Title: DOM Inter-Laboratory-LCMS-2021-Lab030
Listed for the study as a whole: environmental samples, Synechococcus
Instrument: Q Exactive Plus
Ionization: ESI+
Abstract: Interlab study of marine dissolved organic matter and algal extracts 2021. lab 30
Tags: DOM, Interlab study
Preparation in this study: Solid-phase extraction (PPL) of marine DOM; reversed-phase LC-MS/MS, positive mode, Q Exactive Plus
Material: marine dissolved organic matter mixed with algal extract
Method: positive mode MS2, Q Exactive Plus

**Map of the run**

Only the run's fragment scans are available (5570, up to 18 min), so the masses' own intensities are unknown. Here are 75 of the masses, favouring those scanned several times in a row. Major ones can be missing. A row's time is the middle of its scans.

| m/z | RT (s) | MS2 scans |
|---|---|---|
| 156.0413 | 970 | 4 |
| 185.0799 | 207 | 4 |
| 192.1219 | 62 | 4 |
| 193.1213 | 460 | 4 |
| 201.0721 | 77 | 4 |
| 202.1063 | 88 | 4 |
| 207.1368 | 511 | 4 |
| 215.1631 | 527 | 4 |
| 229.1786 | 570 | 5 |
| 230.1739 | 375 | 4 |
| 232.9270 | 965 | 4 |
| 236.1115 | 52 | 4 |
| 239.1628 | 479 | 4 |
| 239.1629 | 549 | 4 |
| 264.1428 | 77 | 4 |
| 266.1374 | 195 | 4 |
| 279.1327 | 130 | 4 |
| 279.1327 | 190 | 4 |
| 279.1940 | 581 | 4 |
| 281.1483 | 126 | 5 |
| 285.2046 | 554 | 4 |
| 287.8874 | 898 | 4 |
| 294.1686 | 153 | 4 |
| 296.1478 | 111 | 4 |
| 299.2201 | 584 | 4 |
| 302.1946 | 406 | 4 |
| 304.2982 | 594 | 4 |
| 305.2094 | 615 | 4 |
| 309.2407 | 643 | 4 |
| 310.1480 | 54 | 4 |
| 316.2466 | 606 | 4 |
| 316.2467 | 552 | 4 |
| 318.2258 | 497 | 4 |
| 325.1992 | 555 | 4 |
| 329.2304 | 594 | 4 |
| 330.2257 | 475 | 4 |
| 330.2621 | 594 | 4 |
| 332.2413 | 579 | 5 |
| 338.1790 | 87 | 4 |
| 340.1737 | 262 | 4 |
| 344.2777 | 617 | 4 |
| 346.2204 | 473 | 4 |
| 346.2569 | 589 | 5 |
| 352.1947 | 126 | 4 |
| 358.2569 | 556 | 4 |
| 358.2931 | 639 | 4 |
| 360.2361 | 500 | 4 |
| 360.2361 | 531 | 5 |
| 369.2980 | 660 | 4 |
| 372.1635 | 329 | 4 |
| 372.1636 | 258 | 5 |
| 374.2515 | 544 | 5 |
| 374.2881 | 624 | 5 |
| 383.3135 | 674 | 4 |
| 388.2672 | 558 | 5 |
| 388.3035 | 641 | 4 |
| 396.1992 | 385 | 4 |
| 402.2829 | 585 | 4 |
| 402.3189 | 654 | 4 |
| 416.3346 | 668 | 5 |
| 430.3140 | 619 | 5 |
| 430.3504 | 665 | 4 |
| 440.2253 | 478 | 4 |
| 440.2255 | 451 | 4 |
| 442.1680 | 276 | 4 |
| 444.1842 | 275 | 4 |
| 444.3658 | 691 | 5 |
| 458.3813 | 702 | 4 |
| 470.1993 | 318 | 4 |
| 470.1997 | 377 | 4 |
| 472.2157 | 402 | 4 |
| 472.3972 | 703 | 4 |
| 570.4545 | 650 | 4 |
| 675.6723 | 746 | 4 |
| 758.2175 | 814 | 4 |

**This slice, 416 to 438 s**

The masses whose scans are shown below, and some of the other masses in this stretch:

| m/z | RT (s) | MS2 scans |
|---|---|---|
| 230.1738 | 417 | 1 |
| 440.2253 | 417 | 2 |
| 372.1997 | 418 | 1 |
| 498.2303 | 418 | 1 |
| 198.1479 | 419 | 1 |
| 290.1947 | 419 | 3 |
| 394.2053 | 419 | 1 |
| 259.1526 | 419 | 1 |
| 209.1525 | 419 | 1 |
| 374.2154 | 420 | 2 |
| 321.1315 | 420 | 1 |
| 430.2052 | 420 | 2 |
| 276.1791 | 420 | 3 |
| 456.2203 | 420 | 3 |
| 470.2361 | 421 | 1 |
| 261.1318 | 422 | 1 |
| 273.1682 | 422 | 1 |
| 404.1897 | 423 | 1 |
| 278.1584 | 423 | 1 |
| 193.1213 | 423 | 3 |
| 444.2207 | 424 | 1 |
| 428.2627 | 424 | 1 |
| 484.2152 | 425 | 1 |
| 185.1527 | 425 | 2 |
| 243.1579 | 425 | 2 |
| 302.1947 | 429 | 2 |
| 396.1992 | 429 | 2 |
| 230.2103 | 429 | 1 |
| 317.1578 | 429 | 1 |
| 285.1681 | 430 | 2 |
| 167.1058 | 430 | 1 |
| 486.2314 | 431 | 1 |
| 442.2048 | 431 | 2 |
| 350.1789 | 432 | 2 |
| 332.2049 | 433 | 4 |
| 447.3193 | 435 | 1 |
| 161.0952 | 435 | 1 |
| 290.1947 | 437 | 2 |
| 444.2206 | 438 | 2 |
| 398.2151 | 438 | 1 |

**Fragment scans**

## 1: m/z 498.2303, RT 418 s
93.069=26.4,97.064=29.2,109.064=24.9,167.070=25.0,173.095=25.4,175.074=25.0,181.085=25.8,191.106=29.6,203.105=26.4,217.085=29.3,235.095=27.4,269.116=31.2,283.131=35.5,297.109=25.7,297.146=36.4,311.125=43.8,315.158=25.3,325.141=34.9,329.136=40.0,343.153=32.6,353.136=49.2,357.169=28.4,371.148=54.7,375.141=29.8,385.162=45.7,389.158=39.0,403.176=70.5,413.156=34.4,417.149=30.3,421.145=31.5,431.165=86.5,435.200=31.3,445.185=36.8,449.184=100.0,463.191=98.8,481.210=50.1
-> Likely formula C24H32O10 ([M+NH4]+, ion C24H36NO10+).

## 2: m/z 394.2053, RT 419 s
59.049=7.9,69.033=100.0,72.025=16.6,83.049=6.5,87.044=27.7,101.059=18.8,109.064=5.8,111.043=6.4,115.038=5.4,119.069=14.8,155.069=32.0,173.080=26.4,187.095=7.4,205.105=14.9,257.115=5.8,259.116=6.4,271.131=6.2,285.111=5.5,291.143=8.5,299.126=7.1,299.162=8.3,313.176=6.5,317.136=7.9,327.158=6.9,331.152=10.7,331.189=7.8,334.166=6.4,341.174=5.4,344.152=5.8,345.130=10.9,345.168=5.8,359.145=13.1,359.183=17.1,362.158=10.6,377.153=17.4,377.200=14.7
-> Likely formula C17H28O9 ([M+NH4]+, ion C17H32NO9+). Estimated probability 0.72.
Peaks: 59.049 = C3H7O+; 69.033 = C4H5O+; 83.049 = C5H7O+; 87.044 = C4H7O2+; 101.059 = C5H9O2+; 109.064 = C7H9O+; 111.043 = C6H7O2+; 115.038 = C5H7O3+; 119.069 = C5H11O3+; 155.069 = C8H11O3+; 173.080 = C8H13O4+; 187.095 = C9H15O4+; 205.105 = C9H17O5+; 259.116 = C12H19O6+; 291.143 = C13H23O7+

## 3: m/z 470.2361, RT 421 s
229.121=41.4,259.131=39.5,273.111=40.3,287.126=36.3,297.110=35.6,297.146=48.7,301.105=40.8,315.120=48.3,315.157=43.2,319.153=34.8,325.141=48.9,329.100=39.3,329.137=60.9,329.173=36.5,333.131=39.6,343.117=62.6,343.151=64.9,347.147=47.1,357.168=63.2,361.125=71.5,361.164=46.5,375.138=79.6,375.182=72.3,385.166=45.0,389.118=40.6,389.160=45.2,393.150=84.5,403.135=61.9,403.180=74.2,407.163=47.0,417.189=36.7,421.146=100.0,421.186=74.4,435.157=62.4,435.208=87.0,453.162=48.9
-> Likely formula C23H32O9 ([M+NH4]+, ion C23H36NO9+). Some main peaks are unassigned, so the spectrum may be mixed.

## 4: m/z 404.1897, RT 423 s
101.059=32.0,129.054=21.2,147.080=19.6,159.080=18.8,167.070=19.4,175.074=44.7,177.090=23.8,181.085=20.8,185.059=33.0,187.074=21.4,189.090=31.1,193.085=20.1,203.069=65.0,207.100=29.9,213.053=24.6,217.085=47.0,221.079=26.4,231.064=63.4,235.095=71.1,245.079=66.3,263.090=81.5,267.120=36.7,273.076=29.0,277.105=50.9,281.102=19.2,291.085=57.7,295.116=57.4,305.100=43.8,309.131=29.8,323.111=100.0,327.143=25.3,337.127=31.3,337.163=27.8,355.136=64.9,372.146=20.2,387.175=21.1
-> Reads as calcium adduct ion (CaC12H34N3O9+). Estimated probability 0.71.

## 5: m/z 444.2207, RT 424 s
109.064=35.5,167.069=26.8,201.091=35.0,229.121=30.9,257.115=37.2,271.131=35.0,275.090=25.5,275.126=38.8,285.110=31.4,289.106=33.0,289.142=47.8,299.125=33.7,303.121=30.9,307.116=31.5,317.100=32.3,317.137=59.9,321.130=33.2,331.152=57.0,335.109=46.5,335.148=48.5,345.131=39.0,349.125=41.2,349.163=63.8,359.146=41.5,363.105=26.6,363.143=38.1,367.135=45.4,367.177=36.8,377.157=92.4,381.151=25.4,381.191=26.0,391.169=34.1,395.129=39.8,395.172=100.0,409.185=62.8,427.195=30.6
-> Likely formula C21H30O9 ([M+NH4]+, ion C21H34NO9+).

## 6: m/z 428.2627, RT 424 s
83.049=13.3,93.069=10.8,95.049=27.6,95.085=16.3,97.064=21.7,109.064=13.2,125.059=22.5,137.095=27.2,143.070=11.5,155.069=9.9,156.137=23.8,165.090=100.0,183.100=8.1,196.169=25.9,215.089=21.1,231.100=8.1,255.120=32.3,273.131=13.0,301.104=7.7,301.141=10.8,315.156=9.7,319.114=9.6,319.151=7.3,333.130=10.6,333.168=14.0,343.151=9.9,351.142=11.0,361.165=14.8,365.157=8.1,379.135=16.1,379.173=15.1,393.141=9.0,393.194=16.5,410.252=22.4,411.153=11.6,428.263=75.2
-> Tentative composition C22H38NO7+. Estimated probability 0.80.
Peaks: 83.049 = C5H7O+; 93.069 = C7H9+; 95.049 = C6H7O+; 95.085 = C7H11+; 97.064 = C6H9O+; 109.064 = C7H9O+; 125.059 = C7H9O2+; 137.095 = C9H13O+; 143.070 = C7H11O3+; 155.069 = C8H11O3+; 156.137 = C9H18NO+; 165.090 = C10H13O2+; 183.100 = C10H15O3+; 196.169 = C12H22NO+; 215.089 = C10H15O5+; 231.100 = C14H15O3+; 273.131 = C13H21O6+; 315.156 = C19H23O4+; 333.168 = C19H25O5+; 410.252 = C22H36NO6+ loss of H2O; 428.263 = precursor

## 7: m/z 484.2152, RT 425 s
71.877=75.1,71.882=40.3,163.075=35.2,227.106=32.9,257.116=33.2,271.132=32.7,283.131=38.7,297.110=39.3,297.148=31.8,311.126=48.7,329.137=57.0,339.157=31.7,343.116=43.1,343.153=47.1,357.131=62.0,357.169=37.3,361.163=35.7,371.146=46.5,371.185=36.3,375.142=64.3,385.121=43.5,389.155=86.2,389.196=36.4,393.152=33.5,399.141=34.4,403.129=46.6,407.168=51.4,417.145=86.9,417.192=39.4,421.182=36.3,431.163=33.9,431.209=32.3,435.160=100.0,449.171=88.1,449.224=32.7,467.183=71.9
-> Likely formula C23H30O10 ([M+NH4]+, ion C23H34NO10+).

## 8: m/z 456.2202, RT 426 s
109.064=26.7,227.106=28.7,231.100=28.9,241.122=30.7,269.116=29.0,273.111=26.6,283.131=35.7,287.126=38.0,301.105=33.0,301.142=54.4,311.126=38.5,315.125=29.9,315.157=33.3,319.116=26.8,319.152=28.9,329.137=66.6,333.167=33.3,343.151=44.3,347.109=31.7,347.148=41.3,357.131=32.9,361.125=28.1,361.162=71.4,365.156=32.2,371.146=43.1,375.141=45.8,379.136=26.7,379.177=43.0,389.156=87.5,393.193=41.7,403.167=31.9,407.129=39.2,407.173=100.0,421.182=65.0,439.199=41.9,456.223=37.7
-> Likely formula C22H30O9 ([M+NH4]+, ion C22H34NO9+).

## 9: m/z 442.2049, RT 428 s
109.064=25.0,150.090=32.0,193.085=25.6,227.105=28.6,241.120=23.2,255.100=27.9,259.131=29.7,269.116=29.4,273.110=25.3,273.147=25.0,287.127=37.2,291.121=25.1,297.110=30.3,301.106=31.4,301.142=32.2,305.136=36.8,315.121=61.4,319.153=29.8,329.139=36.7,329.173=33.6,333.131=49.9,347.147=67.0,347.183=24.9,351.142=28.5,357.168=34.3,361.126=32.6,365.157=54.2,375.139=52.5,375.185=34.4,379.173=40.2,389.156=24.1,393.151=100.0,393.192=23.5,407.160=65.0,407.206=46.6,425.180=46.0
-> Composition C21H32NO9+; not identified further. Estimated probability 1.00.
Peaks: 109.064 = C7H9O+; 150.090 = C9H12NO+; 193.085 = C11H13O3+; 227.105 = C15H15O2+; 241.120 = C16H17O2+; 259.131 = C16H19O3+; 273.147 = C17H21O3+; 291.121 = C16H19O5+; 297.110 = C18H17O4+; 301.142 = C18H21O4+; 305.136 = C17H21O5+; 315.121 = C18H19O5+; 329.173 = C20H25O4+; 333.131 = C18H21O6+; 347.147 = C19H23O6+; 347.183 = C20H27O5+ loss of CH5NO4; 351.142 = C18H23O7+ loss of C3H9NO2; 361.126 = C19H21O7+; 365.157 = C19H25O7+ loss of C2H7NO2; 379.173 = C20H27O7+ loss of CH5NO2

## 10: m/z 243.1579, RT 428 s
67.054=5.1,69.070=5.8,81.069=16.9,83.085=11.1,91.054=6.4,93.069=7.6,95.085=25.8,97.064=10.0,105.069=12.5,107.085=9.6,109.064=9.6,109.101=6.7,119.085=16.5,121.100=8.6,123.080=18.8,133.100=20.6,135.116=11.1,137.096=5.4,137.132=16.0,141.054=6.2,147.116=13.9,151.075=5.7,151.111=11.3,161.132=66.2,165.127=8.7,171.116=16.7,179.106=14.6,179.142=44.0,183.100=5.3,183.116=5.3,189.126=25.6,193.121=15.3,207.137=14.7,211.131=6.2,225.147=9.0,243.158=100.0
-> Likely formula C13H22O4 ([M+H]+, ion C13H23O4+). Estimated probability 0.94. Likely class: Fatty Acyls.
Peaks: 67.054 = C5H7+; 69.070 = C5H9+; 81.069 = C6H9+; 83.085 = C6H11+; 91.054 = C7H7+; 93.069 = C7H9+; 95.085 = C7H11+; 97.064 = C6H9O+; 105.069 = C8H9+; 107.085 = C8H11+; 109.064 = C7H9O+; 109.101 = C8H13+; 119.085 = C9H11+; 121.100 = C9H13+; 123.080 = C8H11O+; 133.100 = C10H13+; 135.116 = C10H15+; 137.096 = C9H13O+; 137.132 = C10H17+; 141.054 = C7H9O3+; 147.116 = C11H15+; 151.111 = C10H15O+ loss of C3H8O3; 161.132 = C12H17+; 165.127 = C11H17O+ loss of C2H6O3; 171.116 = C13H15+; 179.106 = C11H15O2+; 179.142 = C12H19O+ loss of CH2O2 + H2O; 183.100 = C10H15O3+ loss of C3H8O; 189.126 = C13H17O+ loss of 3 H2O; 193.121 = C12H17O2+; 207.137 = C13H19O2+ loss of 2 H2O; 211.131 = C12H19O3+ loss of CH4O; 225.147 = C13H21O3+ loss of H2O; 243.158 = precursor

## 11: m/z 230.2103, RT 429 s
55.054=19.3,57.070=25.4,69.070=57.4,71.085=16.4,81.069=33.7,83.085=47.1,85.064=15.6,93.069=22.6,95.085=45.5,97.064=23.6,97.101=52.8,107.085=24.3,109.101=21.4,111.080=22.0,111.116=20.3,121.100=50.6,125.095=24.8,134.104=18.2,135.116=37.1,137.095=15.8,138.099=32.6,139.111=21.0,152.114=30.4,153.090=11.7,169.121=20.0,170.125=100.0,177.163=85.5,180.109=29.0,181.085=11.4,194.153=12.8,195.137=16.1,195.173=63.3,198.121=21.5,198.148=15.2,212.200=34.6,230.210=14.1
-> Likely formula C13H27NO2 ([M+H]+, ion C13H28NO2+). Estimated probability 0.78. Likely class: Fatty Acyls.
Structure candidates for C13H27NO2 [M+H]+, most likely first: NC(=O)CCCCCCCCCCCCO (in silico): 0.07; 13-amino-tridecanoic acid, NCCCCCCCCCCCCC(=O)O: 0.05; 12-aminotridecanoic acid, CC(N)CCCCCCCCCCC(=O)O: 0.05; something else: 0.83
Peaks: 55.054 = C4H7+; 57.070 = C4H9+; 69.070 = C5H9+; 71.085 = C5H11+; 81.069 = C6H9+; 83.085 = C6H11+; 85.064 = C5H9O+; 93.069 = C7H9+; 95.085 = C7H11+; 97.064 = C6H9O+; 97.101 = C7H13+; 107.085 = C8H11+; 109.101 = C8H13+; 111.080 = C7H11O+; 111.116 = C8H15+; 121.100 = C9H13+; 125.095 = C8H13O+; 135.116 = C10H15+; 177.163 = C13H21+ loss of 2 H2O + NH3; 195.173 = C13H23O+ loss of H2O + NH3; 212.200 = C13H26NO+ loss of H2O; 230.210 = precursor

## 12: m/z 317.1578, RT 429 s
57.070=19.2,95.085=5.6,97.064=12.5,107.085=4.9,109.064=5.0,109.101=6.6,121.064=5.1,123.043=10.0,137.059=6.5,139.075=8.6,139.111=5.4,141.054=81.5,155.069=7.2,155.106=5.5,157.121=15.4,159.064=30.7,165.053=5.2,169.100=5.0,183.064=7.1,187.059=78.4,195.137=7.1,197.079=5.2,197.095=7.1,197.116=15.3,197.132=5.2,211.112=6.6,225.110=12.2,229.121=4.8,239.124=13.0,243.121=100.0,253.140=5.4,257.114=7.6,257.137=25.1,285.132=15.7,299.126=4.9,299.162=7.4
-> Likely formula C15H24O7 ([M+H]+, ion C15H25O7+). Estimated probability 0.87.
Peaks: 57.070 = C4H9+; 95.085 = C7H11+; 97.064 = C6H9O+; 107.085 = C8H11+; 109.064 = C7H9O+; 109.101 = C8H13+; 121.064 = C8H9O+; 123.043 = C7H7O2+; 137.059 = C8H9O2+; 139.075 = C8H11O2+; 139.111 = C9H15O+; 141.054 = C7H9O3+; 155.069 = C8H11O3+; 155.106 = C9H15O2+; 157.121 = C9H17O2+; 159.064 = C7H11O4+; 165.053 = C9H9O3+; 169.100 = C13H13+; 183.064 = C9H11O4+; 187.059 = C8H11O5+; 195.137 = C12H19O2+; 197.079 = C10H13O4+; 197.095 = C14H13O+; 197.116 = C11H17O3+; 225.110 = C12H17O4+ loss of C3H8O3; 243.121 = C12H19O5+ loss of C3H6O2; 257.137 = C13H21O5+ loss of C2H4O2; 285.132 = C14H21O6+ loss of CH4O

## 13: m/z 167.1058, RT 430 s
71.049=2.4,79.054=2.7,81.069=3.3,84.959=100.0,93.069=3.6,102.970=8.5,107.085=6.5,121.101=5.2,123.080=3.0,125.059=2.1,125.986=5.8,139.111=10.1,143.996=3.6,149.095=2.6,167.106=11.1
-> Composition C10H15O2+; not identified further. Some main peaks are unassigned, so the spectrum may be mixed.

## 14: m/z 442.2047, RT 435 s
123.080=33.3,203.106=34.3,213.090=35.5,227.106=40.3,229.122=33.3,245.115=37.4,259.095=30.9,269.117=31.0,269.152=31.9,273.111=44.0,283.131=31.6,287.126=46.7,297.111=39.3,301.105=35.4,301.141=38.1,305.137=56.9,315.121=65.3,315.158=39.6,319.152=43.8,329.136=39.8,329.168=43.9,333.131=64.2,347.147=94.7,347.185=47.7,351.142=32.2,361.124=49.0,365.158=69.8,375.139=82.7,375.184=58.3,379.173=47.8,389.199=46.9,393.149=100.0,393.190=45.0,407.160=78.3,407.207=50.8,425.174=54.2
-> Tentative composition C21H32NO9+. The call may need more than this one scan. Estimated probability 0.55.
Peaks: 123.080 = C8H11O+; 203.106 = C13H15O2+; 213.090 = C14H13O2+; 227.106 = C15H15O2+; 229.122 = C15H17O2+; 245.115 = C15H17O3+; 269.152 = C18H21O2+; 283.131 = C18H19O3+; 297.111 = C18H17O4+; 301.141 = C18H21O4+; 305.137 = C17H21O5+; 315.121 = C18H19O5+; 315.158 = C19H23O4+; 319.152 = C18H23O5+; 329.136 = C19H21O5+; 333.131 = C18H21O6+; 347.147 = C19H23O6+; 351.142 = C18H23O7+ loss of C3H9NO2; 365.158 = C19H25O7+ loss of C2H7NO2; 379.173 = C20H27O7+ loss of CH5NO2

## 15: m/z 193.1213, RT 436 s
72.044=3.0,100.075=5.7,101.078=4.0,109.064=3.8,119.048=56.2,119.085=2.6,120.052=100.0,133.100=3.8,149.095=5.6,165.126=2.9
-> Composition C12H17O2+; not identified further.

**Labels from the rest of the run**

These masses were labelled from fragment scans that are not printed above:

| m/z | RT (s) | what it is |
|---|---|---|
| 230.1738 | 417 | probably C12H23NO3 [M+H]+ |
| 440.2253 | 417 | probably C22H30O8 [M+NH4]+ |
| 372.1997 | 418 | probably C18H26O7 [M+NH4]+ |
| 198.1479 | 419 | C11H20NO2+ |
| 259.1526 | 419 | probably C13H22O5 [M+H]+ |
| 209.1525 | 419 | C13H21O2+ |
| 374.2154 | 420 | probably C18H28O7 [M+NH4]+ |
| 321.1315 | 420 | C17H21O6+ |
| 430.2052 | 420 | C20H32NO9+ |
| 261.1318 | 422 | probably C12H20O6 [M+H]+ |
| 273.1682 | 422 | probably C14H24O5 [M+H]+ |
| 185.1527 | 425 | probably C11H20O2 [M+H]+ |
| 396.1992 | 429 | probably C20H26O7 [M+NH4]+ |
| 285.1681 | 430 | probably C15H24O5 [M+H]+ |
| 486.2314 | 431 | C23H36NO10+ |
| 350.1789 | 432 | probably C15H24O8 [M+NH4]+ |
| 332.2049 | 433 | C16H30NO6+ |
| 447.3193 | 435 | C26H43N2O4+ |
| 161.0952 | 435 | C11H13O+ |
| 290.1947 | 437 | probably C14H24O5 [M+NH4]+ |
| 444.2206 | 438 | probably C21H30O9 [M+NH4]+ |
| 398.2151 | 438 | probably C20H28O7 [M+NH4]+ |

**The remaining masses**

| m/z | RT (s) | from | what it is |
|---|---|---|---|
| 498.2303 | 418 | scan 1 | probably C24H32O10 [M+NH4]+ |
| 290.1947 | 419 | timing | probably [M+NH4]+ of the molecule that gives 273.1682 (C14H24O5) |
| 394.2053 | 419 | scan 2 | probably C17H28O9 [M+NH4]+ |
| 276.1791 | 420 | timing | probably [M+NH4]+ of the molecule that gives 259.1526 (C13H22O5) |
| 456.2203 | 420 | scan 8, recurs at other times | probably C22H30O9 [M+NH4]+ (perhaps background, or a peak's tail) |
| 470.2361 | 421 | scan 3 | probably C23H32O9 [M+NH4]+ (the spectrum may be mixed) |
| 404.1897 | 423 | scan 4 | probably a calcium adduct ion |
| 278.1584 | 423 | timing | probably [M+NH4]+ of the molecule that gives 261.1318 (C12H20O6) |
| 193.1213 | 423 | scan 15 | probably C12H17O2+ |
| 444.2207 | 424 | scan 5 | probably C21H30O9 [M+NH4]+ |
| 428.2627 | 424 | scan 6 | tentatively C22H38NO7+ |
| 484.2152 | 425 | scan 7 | probably C23H30O10 [M+NH4]+ |
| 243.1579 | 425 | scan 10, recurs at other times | probably C13H22O4 [M+H]+ (perhaps background, or a peak's tail) |
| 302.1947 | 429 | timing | probably [M+NH4]+ of the molecule that gives 285.1681 (C15H24O5) |
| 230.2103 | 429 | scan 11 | probably C13H27NO2 [M+H]+ |
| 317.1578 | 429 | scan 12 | probably C15H24O7 [M+H]+ |
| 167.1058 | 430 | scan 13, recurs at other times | probably C10H15O2+ (the spectrum may be mixed) (perhaps background, or a peak's tail) |
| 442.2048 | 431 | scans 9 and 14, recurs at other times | C21H32NO9+ (perhaps background, or a peak's tail) |

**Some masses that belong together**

- At 419 s, 2 masses probably come from one molecule, C13H22O5: 259.1526 [M+H]+ and 276.1791 [M+NH4]+.
- At 422 s, 2 masses probably come from one molecule, C12H20O6: 261.1318 [M+H]+ and 278.1584 [M+NH4]+.
- At 422 s, 2 masses probably come from one molecule, C14H24O5: 273.1682 [M+H]+ and 290.1947 [M+NH4]+.
- At 430 s, 2 masses probably come from one molecule, C15H24O5: 285.1681 [M+H]+ and 302.1947 [M+NH4]+.